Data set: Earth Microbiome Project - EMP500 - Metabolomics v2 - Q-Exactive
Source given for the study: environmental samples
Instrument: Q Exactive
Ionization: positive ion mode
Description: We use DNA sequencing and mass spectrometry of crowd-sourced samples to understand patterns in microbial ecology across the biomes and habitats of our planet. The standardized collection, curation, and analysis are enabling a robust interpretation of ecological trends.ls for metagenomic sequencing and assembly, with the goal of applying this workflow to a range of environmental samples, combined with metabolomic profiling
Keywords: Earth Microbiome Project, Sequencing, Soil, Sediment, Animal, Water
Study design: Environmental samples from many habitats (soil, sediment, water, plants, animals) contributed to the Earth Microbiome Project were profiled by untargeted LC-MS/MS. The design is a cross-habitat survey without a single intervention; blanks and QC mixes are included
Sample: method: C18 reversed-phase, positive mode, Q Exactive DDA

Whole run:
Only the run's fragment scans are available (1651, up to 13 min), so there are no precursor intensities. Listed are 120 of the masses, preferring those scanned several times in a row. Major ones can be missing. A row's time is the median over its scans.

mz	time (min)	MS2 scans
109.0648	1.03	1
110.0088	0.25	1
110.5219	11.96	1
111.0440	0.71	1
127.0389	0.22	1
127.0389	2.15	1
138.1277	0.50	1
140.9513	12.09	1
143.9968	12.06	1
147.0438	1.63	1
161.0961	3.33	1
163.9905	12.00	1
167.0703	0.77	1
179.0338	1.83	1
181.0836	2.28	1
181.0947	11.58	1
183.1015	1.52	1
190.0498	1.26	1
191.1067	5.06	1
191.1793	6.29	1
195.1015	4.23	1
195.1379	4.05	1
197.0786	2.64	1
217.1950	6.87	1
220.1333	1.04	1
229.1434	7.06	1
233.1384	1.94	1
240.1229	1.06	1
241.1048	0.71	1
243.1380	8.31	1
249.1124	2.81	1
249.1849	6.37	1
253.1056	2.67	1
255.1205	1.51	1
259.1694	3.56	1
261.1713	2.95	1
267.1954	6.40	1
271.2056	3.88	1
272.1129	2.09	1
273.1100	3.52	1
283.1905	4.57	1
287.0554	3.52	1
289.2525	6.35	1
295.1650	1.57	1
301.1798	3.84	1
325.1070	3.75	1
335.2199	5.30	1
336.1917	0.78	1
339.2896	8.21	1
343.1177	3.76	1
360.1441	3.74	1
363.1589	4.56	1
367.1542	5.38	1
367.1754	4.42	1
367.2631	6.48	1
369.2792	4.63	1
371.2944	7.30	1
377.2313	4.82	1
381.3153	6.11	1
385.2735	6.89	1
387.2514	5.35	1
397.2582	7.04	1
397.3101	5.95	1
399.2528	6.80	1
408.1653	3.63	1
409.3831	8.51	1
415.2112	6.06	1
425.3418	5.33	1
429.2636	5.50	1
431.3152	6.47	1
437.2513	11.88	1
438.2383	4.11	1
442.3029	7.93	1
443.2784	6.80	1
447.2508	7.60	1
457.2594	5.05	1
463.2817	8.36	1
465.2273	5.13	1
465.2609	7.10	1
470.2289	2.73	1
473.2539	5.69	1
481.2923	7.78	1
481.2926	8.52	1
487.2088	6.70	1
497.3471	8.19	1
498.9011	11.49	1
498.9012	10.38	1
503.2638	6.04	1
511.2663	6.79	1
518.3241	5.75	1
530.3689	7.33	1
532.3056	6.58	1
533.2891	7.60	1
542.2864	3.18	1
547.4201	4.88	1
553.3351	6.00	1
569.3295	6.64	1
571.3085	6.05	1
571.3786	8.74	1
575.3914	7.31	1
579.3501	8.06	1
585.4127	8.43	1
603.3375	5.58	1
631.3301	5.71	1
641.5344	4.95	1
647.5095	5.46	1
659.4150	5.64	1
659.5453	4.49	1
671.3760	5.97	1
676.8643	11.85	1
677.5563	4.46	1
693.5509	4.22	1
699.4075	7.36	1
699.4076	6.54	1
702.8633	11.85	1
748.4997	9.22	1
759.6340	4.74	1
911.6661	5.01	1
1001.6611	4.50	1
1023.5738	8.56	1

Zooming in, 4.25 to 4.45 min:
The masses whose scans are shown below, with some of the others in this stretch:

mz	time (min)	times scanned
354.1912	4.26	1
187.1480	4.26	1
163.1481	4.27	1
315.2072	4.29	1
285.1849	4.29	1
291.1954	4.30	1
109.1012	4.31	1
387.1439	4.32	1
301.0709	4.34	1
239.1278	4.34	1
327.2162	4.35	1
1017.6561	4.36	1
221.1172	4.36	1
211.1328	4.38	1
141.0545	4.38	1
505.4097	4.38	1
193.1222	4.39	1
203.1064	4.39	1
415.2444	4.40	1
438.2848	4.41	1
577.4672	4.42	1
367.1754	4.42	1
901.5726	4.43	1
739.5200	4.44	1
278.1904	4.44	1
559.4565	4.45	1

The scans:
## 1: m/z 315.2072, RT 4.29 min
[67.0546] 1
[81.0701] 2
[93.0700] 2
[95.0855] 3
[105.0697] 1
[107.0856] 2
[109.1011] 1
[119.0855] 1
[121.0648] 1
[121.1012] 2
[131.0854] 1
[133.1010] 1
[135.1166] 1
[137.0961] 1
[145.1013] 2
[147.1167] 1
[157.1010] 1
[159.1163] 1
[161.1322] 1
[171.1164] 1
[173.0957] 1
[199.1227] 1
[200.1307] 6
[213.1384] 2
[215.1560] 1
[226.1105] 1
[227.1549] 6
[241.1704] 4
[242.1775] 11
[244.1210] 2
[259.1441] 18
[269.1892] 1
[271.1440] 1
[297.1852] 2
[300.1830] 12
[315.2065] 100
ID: The ion is C19H27N2O2+.

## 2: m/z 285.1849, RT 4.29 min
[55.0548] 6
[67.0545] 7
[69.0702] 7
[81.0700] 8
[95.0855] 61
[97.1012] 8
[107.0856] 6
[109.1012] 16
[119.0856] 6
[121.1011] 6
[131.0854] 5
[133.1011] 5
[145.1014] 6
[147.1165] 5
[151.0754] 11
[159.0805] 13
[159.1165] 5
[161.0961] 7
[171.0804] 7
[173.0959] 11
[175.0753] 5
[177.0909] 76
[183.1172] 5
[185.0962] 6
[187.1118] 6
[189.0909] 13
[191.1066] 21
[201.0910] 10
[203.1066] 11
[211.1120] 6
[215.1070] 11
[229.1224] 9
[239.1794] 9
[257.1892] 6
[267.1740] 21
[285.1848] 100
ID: The ion is C19H25O2+.
Ranked candidates for C19H26O3 [M+H-H2O]+: CC12CCC3C(C1=CC(=O)C2=O)C(O)CC1CCCCC13C: 0.05; CC12CCC3(O)C(CCC4CCCCC43C)C1=CC(=O)C2=O: 0.05; CC12CC(O)C3C(CCC4CCCCC43C)C1=CC(=O)C2=O: 0.04; CC12CCCCC1CCC1C3=CC(=O)C(=O)C3(CO)CCC12: 0.04; CC12CCC3C(CC(O)C4CCCCC43C)C1=CC(=O)C2=O: 0.03; something else: 0.79

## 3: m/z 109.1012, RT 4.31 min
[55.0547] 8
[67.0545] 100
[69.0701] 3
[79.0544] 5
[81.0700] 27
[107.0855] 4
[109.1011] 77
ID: The ion is C8H13+.

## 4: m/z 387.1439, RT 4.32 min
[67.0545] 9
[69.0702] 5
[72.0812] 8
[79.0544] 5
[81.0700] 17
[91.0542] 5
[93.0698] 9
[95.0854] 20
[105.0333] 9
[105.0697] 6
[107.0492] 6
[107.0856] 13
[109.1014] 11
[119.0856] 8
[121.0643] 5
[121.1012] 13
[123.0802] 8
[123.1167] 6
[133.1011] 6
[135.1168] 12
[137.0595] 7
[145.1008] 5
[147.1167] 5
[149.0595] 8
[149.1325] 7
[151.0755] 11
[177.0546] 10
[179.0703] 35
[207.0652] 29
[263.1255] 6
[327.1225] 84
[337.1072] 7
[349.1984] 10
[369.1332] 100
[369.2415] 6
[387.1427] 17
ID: Best ion formula, uncertain: C21H23O7+.

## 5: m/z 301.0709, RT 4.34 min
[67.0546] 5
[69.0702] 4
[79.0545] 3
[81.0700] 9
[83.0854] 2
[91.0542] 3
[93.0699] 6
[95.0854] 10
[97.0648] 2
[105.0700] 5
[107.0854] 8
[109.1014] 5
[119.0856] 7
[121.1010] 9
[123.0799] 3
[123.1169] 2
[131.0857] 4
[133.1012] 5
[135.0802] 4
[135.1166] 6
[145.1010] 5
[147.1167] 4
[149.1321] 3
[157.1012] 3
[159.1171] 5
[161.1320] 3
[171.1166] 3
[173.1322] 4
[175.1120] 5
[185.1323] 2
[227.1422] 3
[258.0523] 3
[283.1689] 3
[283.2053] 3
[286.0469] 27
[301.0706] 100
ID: Best ion formula, uncertain: C16H13O6+.

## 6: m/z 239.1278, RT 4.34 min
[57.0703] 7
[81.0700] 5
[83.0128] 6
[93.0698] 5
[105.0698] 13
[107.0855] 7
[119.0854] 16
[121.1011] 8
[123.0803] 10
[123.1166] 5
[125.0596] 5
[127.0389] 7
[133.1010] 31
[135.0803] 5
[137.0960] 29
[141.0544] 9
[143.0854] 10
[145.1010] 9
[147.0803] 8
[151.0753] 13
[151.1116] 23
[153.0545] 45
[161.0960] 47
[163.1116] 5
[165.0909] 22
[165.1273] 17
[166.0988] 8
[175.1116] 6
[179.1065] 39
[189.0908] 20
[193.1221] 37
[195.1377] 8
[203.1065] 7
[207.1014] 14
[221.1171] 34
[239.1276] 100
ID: Likely formula C13H18O4 ([M+H]+, ion C13H19O4+).
Ranked candidates for C13H18O4 [M+H]+: COC1=CC(=O)OC12CC(C)C(C)(O)C=C2C: 0.20; something else: 0.80

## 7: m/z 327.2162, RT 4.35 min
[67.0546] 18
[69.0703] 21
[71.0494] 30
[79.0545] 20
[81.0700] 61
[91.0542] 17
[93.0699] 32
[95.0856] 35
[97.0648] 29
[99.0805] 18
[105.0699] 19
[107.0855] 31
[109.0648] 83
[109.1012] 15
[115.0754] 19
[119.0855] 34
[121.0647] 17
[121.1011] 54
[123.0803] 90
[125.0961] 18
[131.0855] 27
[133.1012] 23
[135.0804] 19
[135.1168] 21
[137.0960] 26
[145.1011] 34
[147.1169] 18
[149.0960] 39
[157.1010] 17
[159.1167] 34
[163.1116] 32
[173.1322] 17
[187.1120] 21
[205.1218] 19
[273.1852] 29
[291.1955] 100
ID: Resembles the [M+H-H2O]+ spectrum of FA 18:2;O3 (m/z 311.2217); the precursor differs by +O. That gives C18H31O5+. The scaffold is a hypothesis.

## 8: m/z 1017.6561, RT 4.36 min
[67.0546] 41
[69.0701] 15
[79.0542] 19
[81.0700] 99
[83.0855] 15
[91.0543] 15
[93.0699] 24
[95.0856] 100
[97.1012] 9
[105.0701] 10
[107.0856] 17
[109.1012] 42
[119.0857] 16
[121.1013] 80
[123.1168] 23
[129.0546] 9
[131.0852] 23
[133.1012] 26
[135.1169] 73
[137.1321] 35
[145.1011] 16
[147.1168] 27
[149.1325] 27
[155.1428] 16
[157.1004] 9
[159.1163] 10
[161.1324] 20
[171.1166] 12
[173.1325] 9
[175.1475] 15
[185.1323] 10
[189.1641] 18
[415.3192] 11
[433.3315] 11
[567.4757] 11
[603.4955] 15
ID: Fragments with one fitting formula: 137.1321 C10H17+, 109.1012 C8H13+, 95.0856 C7H11+, 81.0700 C6H9+, 67.0546 C5H7+. No confident formula. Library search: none.

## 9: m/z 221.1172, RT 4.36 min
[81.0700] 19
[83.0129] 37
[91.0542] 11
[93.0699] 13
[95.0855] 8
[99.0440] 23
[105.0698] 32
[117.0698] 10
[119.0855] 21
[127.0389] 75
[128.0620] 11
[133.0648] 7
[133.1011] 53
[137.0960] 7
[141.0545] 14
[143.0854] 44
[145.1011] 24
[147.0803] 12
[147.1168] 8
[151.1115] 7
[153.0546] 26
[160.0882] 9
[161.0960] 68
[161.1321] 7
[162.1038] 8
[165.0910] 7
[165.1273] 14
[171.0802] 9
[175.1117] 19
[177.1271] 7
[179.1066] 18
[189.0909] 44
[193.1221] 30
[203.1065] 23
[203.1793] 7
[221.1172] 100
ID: Comes out with scan 6, and together they fit one molecule, C13H18O4, as [M+H]+ there and [M+H-H2O]+ here. The ion is then C13H17O3+.

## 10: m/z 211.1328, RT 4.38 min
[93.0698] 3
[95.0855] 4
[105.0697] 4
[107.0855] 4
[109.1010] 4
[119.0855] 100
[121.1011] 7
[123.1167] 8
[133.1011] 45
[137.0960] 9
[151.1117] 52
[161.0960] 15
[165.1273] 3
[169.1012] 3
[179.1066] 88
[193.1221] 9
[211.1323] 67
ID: The ion is C12H19O3+.

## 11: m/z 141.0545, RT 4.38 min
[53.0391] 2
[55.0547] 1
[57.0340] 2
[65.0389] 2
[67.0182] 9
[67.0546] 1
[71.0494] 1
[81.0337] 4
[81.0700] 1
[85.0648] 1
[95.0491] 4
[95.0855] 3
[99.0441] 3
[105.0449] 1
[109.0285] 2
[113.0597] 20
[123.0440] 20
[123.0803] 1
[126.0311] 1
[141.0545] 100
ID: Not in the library, but it fragments like 4-Hydroxy-6-methyl-2-pyrone (Cc1cc(O)cc(=O)o1) offset by +14.0157 = +CH2. Likely C7H8O3, observed as [M+H]+. The link is tentative.

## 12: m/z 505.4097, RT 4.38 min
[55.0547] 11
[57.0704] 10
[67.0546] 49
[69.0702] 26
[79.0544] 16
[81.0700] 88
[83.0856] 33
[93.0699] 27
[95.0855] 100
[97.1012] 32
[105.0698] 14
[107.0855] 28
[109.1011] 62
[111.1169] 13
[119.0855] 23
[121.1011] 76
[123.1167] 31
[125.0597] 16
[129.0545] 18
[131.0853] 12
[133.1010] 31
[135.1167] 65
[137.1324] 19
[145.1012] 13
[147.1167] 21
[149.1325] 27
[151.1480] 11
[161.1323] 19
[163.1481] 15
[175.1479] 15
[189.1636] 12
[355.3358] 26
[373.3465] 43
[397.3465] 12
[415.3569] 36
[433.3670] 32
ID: Likely formula C28H56O7 ([M+H]+, ion C28H57O7+).

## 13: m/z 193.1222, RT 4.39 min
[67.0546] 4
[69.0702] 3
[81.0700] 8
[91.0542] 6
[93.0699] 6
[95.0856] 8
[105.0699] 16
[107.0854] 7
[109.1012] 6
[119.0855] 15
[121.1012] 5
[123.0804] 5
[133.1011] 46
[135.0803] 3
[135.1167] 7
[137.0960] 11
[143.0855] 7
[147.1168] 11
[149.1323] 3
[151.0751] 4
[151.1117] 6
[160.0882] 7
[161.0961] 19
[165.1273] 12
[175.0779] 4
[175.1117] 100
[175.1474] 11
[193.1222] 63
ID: The ion is C12H17O2+.

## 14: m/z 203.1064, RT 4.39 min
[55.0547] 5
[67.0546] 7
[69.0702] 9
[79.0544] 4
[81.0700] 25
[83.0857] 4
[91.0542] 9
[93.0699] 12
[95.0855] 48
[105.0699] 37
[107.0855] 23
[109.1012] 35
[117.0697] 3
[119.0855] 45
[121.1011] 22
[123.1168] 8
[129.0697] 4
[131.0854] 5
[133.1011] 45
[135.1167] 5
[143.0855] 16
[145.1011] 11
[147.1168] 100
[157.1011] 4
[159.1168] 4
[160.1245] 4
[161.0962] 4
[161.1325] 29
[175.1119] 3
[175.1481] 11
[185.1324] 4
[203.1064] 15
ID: Elutes with scan 6, and the two masses fit one molecule, C13H18O4, as [M+H]+ there and [M+H-2H2O]+ here. The ion is then C13H15O2+.

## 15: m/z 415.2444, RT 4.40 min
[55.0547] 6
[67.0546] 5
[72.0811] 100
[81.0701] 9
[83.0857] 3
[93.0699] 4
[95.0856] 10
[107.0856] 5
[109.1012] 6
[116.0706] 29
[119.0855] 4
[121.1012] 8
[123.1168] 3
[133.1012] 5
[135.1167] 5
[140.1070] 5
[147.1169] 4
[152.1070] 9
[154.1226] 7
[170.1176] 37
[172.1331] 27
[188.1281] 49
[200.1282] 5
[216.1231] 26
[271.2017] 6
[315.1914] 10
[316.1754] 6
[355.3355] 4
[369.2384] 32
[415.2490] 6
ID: Losses from the precursor: CH2O2 to 369.2384. Fragments with one fitting formula: 172.1331 C9H18NO2+, 170.1176 C9H16NO2+, 116.0706 C5H10NO2+, 95.0856 C7H11+, 72.0811 C4H10N+. Ranked ion formulas (unconfirmed): C20H35N2O7+ 0.81. Top candidate: [M+H]+ of C20H34N2O7. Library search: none.

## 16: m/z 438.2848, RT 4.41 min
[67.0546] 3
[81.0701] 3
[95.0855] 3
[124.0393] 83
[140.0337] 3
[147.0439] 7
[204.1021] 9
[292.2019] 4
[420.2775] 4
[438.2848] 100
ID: Best ion formula, uncertain: C24H40NO6+. The call may need more than this one scan.

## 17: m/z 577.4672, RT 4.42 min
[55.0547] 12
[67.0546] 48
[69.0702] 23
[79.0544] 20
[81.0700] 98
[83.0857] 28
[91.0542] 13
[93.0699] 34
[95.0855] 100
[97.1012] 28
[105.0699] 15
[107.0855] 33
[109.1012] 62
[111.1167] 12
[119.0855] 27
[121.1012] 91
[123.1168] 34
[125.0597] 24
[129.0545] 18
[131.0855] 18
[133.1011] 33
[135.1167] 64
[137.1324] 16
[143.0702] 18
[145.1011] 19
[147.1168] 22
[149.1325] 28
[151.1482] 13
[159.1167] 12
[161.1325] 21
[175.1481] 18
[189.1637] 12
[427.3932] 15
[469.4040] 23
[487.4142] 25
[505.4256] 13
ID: Likely formula C32H64O8 ([M+H]+, ion C32H65O8+).
Ranked candidates for C32H64O8 [M+H]+: OCC1(CO)CCCCCCCCCCCCCCCCCCCCC(CO)(CO)C(CO)(CO)C1(CO)CO: 0.21; cyclodotriacontane-1,1,2,2,3,3,4,4-octol, OC1(O)CCCCCCCCCCCCCCCCCCCCCCCCCCCCC(O)(O)C(O)(O)C1(O)O: 0.07; something else: 0.72

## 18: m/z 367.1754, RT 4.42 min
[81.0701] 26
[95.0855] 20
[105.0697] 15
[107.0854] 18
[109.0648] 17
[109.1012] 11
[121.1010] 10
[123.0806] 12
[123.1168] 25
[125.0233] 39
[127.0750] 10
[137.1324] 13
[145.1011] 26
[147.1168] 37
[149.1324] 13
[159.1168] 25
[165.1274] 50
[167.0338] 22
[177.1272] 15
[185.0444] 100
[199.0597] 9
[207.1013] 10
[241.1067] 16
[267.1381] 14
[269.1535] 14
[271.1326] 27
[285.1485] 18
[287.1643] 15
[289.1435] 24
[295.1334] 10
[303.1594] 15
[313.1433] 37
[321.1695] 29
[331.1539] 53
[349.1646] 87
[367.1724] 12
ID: The ion is C19H27O7+.

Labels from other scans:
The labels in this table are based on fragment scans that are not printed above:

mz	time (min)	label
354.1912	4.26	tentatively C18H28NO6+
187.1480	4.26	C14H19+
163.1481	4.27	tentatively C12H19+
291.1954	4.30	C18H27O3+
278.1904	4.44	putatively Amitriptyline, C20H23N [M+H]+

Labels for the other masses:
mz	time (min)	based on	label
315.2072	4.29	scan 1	C19H27N2O2+
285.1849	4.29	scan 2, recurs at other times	C19H25O2+ (perhaps background, or a peak's tail)
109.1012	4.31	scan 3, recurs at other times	C8H13+ (perhaps background, or a peak's tail)
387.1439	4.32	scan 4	tentatively C21H23O7+
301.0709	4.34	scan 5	tentatively C16H13O6+
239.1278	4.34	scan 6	probably C13H18O4 [M+H]+
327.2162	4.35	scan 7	C18H31O5+
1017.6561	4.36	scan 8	unknown
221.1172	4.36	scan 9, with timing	probably [M+H-H2O]+ of the molecule that gives 239.1278 (C13H18O4)
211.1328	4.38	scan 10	C12H19O3+
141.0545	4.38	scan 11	probably C7H8O3 [M+H]+
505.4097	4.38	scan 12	probably C28H56O7 [M+H]+
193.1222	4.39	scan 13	C12H17O2+
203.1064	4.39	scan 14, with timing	probably [M+H-2H2O]+ of the molecule that gives 239.1278 (C13H18O4)
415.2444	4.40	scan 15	unknown
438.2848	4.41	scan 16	tentatively C24H40NO6+
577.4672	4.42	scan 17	probably C32H64O8 [M+H]+
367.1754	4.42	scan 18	C19H27O7+
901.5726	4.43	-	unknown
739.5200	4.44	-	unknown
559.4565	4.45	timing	probably [M+H-H2O]+ of the molecule that gives 577.4672 (C32H64O8)

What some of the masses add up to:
- At 4.34 min, 3 masses probably come from one molecule, C13H18O4: 239.1278 [M+H]+, 221.1172 [M+H-H2O]+ and 203.1064 [M+H-2H2O]+.
- At 4.42 min, 2 masses probably come from one molecule, C32H64O8: 577.4672 [M+H]+ and 559.4565 [M+H-H2O]+.